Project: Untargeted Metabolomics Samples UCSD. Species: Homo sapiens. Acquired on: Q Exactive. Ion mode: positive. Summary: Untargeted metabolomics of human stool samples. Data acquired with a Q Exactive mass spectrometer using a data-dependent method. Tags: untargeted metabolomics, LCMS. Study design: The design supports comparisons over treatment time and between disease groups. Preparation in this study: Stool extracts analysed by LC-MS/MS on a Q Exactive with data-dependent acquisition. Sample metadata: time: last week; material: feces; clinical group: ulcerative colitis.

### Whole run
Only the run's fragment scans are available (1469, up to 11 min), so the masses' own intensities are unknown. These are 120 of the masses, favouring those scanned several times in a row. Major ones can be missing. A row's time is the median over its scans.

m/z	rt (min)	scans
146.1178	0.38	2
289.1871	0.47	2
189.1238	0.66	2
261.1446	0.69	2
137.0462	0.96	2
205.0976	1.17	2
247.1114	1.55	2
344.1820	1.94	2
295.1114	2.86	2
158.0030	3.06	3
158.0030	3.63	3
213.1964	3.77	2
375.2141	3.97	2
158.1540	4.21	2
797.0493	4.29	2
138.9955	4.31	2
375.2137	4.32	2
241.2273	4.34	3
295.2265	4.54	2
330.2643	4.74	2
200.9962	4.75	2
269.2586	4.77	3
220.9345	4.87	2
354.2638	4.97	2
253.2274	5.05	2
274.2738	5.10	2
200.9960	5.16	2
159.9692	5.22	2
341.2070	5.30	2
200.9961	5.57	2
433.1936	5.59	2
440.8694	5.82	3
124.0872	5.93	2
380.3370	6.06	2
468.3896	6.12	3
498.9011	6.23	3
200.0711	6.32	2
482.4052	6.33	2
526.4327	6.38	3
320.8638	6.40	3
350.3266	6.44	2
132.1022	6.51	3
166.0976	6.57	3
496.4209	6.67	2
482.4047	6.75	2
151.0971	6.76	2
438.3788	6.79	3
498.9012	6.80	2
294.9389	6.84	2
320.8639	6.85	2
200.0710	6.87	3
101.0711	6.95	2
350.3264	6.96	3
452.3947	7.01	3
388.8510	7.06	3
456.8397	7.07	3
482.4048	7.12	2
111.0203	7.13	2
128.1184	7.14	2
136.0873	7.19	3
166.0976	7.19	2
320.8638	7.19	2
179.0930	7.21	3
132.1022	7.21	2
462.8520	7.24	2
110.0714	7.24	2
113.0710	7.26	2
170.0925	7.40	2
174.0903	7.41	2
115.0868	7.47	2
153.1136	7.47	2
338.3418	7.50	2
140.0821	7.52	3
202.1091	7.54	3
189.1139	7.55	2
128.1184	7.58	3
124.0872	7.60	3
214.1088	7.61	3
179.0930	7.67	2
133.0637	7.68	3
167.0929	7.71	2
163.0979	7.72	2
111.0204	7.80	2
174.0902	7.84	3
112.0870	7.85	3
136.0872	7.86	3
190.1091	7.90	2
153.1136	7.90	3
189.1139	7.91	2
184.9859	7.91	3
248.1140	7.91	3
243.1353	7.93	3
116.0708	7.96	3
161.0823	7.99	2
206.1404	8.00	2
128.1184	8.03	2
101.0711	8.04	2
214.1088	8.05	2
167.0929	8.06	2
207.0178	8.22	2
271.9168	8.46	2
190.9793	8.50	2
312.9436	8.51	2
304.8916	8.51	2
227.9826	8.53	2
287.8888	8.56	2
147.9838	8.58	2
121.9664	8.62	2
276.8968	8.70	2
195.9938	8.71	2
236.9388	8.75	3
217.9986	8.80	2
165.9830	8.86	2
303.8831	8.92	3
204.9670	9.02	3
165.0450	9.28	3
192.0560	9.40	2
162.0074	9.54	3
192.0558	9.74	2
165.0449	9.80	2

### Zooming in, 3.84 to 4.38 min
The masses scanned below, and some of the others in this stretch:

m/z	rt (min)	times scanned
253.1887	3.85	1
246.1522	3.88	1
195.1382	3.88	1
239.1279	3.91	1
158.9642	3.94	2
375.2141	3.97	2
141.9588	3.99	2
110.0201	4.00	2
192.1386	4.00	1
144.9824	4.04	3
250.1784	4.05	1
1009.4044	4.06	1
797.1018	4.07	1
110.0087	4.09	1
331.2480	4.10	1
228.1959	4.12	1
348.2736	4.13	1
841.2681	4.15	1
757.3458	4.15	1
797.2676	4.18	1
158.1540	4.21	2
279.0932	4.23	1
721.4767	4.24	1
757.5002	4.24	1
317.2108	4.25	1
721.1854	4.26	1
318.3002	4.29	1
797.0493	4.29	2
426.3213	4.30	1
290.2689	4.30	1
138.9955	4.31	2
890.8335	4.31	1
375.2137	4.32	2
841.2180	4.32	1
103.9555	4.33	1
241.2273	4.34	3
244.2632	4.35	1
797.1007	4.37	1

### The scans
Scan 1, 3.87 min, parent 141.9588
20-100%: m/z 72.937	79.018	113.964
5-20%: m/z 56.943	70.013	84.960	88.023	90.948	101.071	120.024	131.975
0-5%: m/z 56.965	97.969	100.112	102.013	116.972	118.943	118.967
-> Reads as inorganic or metal-containing ion. Estimated probability 0.80.

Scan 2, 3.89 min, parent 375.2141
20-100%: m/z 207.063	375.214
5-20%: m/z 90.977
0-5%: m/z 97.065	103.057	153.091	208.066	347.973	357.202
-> Composition C20H32NaO5+; not identified further. Estimated probability 0.93.
Peak assignments:
  375.214 C20H32NaO5+ (precursor)
  207.063 C9H12NaO4+
  153.091 C9H13O2+
  97.065 C6H9O+

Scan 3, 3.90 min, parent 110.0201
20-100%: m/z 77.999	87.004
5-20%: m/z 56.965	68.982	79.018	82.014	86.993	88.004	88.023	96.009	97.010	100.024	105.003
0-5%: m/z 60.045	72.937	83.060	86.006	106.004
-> Reads as inorganic or metal-containing ion. Estimated probability 0.65.

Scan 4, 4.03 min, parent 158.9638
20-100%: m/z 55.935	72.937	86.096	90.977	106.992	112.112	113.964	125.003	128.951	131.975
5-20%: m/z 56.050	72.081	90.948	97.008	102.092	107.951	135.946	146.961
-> Reads as salt cluster ion. Estimated probability 0.80.

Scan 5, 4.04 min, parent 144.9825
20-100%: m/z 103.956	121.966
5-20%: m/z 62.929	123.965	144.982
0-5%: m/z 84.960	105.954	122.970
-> Reads as inorganic or metal-containing ion. Estimated probability 0.80.

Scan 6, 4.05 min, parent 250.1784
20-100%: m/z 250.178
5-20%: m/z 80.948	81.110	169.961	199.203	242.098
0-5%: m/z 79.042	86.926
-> Ion formula probably C13H25NNaO2+. Another ion of the same compound would help confirm this.

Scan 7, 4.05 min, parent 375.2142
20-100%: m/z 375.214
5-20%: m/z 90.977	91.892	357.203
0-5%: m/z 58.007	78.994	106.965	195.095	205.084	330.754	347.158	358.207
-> Composition C20H32NaO5+; not identified further.

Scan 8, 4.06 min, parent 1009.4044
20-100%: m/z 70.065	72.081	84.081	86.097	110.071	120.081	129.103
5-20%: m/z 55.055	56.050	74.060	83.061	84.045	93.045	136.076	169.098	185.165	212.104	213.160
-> Small ions: 169.098 C8H13N2O2+, 136.076 C8H10NO+, 129.103 C6H13N2O+, 120.081 C8H10N+, 110.071 C5H8N3+, 93.045 C5H5N2+, 86.097 C5H12N+, 84.081 C5H10N+, 84.045 C4H6NO+, 83.061 C4H7N2+, 74.060 C3H8NO+, 72.081 C4H10N+, 70.065 C4H8N+, 56.050 C3H6N+, 55.055 C4H7+.

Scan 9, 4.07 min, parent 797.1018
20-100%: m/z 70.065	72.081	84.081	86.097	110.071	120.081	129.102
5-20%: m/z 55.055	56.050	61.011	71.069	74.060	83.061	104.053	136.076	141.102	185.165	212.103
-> Small ions: 141.102 C7H13N2O+, 136.076 C8H10NO+, 129.102 C6H13N2O+, 120.081 C8H10N+, 110.071 C5H8N3+, 86.097 C5H12N+, 84.081 C5H10N+, 83.061 C4H7N2+, 74.060 C3H8NO+, 72.081 C4H10N+, 70.065 C4H8N+, 56.050 C3H6N+, 55.055 C4H7+.

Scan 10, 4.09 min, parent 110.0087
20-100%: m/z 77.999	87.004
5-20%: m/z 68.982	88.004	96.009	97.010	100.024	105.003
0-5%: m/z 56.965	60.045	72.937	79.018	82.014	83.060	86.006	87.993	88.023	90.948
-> Likely magnesium adduct ion: MgC3H4NO2+. Estimated probability 0.94.

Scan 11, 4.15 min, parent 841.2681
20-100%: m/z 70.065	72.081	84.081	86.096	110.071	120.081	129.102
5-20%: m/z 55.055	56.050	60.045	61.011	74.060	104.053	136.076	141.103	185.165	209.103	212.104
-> Small ions: 141.103 C7H13N2O+, 136.076 C8H10NO+, 129.102 C6H13N2O+, 120.081 C8H10N+, 110.071 C5H8N3+, 86.096 C5H12N+, 84.081 C5H10N+, 74.060 C3H8NO+, 72.081 C4H10N+, 70.065 C4H8N+, 60.045 C2H6NO+, 56.050 C3H6N+, 55.055 C4H7+.

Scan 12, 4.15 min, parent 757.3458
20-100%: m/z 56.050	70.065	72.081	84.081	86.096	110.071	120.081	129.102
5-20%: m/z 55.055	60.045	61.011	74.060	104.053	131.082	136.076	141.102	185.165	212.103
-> Ranked ion formulas (unconfirmed): C42H53N4O5S2+ 0.39. Small ions: 141.102 C7H13N2O+, 136.076 C8H10NO+, 131.082 C5H11N2O2+, 129.102 C6H13N2O+, 120.081 C8H10N+, 110.071 C5H8N3+, 86.096 C5H12N+, 84.081 C5H10N+, 74.060 C3H8NO+, 72.081 C4H10N+, 70.065 C4H8N+, 60.045 C2H6NO+, 56.050 C3H6N+, 55.055 C4H7+.

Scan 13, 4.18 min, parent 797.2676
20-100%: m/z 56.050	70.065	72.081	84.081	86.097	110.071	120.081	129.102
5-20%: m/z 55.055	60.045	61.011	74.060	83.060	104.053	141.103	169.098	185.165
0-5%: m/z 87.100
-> Small ions: 169.098 C8H13N2O2+, 141.103 C7H13N2O+, 129.102 C6H13N2O+, 120.081 C8H10N+, 110.071 C5H8N3+, 86.097 C5H12N+, 84.081 C5H10N+, 83.060 C4H7N2+, 74.060 C3H8NO+, 72.081 C4H10N+, 70.065 C4H8N+, 60.045 C2H6NO+, 56.050 C3H6N+, 55.055 C4H7+.

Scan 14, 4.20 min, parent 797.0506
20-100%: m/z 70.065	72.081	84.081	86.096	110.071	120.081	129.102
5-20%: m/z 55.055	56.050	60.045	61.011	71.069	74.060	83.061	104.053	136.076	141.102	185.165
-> Small ions: 141.102 C7H13N2O+, 136.076 C8H10NO+, 129.102 C6H13N2O+, 120.081 C8H10N+, 110.071 C5H8N3+, 86.096 C5H12N+, 84.081 C5H10N+, 83.061 C4H7N2+, 74.060 C3H8NO+, 72.081 C4H10N+, 70.065 C4H8N+, 60.045 C2H6NO+, 56.050 C3H6N+, 55.055 C4H7+.

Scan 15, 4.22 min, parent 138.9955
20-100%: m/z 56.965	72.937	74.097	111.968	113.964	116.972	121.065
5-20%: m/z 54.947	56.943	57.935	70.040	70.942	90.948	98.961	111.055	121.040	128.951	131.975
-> Reads as inorganic or metal-containing ion. Estimated probability 0.80.

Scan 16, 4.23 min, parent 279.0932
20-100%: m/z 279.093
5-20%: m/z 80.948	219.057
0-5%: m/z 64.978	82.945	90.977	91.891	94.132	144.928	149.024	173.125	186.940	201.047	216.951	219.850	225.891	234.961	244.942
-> Ion formula probably C18H16OP+. This scan alone may not settle the call.

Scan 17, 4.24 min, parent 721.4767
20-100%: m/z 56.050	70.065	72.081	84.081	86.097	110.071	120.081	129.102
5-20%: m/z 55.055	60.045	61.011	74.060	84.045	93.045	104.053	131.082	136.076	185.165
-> Small ions: 136.076 C8H10NO+, 131.082 C5H11N2O2+, 129.102 C6H13N2O+, 120.081 C8H10N+, 110.071 C5H8N3+, 93.045 C5H5N2+, 86.097 C5H12N+, 84.081 C5H10N+, 84.045 C4H6NO+, 74.060 C3H8NO+, 72.081 C4H10N+, 70.065 C4H8N+, 60.045 C2H6NO+, 56.050 C3H6N+, 55.055 C4H7+.

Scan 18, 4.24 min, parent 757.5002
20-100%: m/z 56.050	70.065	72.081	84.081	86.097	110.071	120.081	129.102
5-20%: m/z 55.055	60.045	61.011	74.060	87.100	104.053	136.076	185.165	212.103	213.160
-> Small ions: 136.076 C8H10NO+, 129.102 C6H13N2O+, 120.081 C8H10N+, 110.071 C5H8N3+, 86.097 C5H12N+, 84.081 C5H10N+, 74.060 C3H8NO+, 72.081 C4H10N+, 70.065 C4H8N+, 60.045 C2H6NO+, 56.050 C3H6N+, 55.055 C4H7+.

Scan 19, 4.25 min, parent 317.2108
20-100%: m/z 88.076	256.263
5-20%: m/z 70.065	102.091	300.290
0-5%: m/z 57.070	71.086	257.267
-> Ion formula probably C20H29O3+. This scan alone may not settle the call. Some main peaks are unassigned, so the spectrum may be mixed.

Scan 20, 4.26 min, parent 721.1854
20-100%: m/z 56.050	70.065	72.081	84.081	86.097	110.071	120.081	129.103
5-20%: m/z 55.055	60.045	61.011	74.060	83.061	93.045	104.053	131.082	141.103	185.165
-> Small ions: 141.103 C7H13N2O+, 131.082 C5H11N2O2+, 129.103 C6H13N2O+, 120.081 C8H10N+, 110.071 C5H8N3+, 93.045 C5H5N2+, 86.097 C5H12N+, 84.081 C5H10N+, 83.061 C4H7N2+, 74.060 C3H8NO+, 72.081 C4H10N+, 70.065 C4H8N+, 60.045 C2H6NO+, 56.050 C3H6N+, 55.055 C4H7+.

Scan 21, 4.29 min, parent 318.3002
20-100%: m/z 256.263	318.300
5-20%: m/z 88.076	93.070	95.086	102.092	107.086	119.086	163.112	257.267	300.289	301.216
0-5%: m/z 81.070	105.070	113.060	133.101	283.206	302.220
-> Ion formula probably C18H40NO3+. Estimated probability 0.86.
Peak assignments:
  318.300 C18H40NO3+ (precursor)
  300.289 C18H38NO2+
  256.263 C16H34NO+
  133.101 C10H13+
  119.086 C9H11+
  113.060 C6H9O2+
  107.086 C8H11+
  105.070 C8H9+
  102.092 C5H12NO+
  95.086 C7H11+
  93.070 C7H9+
  88.076 C4H10NO+
  81.070 C6H9+

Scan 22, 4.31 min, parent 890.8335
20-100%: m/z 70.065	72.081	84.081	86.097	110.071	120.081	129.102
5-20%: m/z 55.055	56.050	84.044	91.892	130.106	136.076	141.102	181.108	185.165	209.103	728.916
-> Small ions: 141.102 C7H13N2O+, 136.076 C8H10NO+, 129.102 C6H13N2O+, 120.081 C8H10N+, 110.071 C5H8N3+, 86.097 C5H12N+, 84.081 C5H10N+, 84.044 C4H6NO+, 72.081 C4H10N+, 70.065 C4H8N+, 56.050 C3H6N+, 55.055 C4H7+.

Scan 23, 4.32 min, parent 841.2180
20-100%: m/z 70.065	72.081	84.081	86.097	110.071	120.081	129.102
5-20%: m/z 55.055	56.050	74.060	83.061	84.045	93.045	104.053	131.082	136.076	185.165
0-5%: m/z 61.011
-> Small ions: 136.076 C8H10NO+, 131.082 C5H11N2O2+, 129.102 C6H13N2O+, 120.081 C8H10N+, 110.071 C5H8N3+, 93.045 C5H5N2+, 86.097 C5H12N+, 84.081 C5H10N+, 84.045 C4H6NO+, 83.061 C4H7N2+, 74.060 C3H8NO+, 72.081 C4H10N+, 70.065 C4H8N+, 56.050 C3H6N+, 55.055 C4H7+.

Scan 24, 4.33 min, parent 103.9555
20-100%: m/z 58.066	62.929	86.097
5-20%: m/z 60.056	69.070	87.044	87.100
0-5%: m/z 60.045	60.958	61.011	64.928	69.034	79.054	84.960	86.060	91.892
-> No confident match or formula.

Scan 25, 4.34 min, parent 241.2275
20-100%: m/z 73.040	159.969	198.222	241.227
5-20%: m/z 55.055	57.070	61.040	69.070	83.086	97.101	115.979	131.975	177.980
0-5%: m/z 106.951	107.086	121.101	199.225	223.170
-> Likely formula C14H28N2O ([M+H]+, ion C14H29N2O+). Estimated probability 0.88.
Structure candidates for C14H28N2O [M+H]+, most likely first:
  5,5-dipentyl-1,3-diazinan-2-one, CCCCCC1(CCCCC)CNC(=O)NC1 (0.08)
  4-undecylimidazolidin-2-one, CCCCCCCCCCCC1CNC(=O)N1 (0.08)
  none of these (0.84)
Peak assignments:
  241.227 C14H29N2O+ (precursor)
  198.222 C13H28N+
  121.101 C9H13+
  107.086 C8H11+
  97.101 C7H13+
  83.086 C6H11+
  73.040 C2H5N2O+
  69.070 C5H9+
  57.070 C4H9+
  55.055 C4H7+

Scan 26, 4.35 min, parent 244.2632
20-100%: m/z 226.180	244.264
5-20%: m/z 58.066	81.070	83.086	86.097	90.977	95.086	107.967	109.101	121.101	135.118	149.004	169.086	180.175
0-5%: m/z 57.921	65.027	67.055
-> Ion formula probably C15H34NO+. This scan alone may not settle the call.

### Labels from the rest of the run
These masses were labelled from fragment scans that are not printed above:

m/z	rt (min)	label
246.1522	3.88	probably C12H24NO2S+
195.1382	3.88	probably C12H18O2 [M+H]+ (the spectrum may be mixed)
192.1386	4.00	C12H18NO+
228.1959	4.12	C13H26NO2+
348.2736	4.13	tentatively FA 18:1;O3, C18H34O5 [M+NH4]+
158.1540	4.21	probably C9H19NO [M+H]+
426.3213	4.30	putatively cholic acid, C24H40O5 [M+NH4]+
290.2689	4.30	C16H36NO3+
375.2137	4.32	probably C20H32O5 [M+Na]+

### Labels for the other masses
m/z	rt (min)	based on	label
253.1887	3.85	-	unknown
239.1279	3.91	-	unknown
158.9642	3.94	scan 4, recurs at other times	probably a salt cluster ion (perhaps background, or a peak's tail)
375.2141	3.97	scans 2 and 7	C20H32NaO5+
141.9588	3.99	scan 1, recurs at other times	probably an inorganic or metal-containing ion (perhaps background, or a peak's tail)
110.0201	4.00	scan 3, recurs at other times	probably an inorganic or metal-containing ion (perhaps background, or a peak's tail)
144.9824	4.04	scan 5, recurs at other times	probably an inorganic or metal-containing ion (perhaps background, or a peak's tail)
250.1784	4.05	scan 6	tentatively C13H25NNaO2+
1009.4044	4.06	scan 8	unknown
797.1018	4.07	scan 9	unknown
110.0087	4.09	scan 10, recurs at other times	probably a magnesium adduct ion (perhaps background, or a peak's tail)
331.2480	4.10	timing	probably [M+H]+ of the molecule that gives 348.2736 (tentatively FA 18:1;O3)
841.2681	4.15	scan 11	unknown
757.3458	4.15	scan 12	unknown
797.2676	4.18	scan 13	unknown
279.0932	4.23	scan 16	tentatively C18H16OP+
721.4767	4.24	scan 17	unknown
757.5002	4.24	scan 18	unknown
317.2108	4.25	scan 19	tentatively C20H29O3+ (the spectrum may be mixed)
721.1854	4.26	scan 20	unknown
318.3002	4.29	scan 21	tentatively C18H40NO3+
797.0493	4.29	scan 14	unknown
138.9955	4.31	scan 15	probably an inorganic or metal-containing ion
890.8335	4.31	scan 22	unknown
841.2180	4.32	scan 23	unknown
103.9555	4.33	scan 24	unknown
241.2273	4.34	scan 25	probably C14H28N2O [M+H]+
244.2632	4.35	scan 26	tentatively C15H34NO+
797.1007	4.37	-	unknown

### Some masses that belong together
- At 4.13 min, 2 masses probably come from one molecule, tentatively FA 18:1;O3 (C18H34O5): 348.2736 [M+NH4]+ and 331.2480 [M+H]+.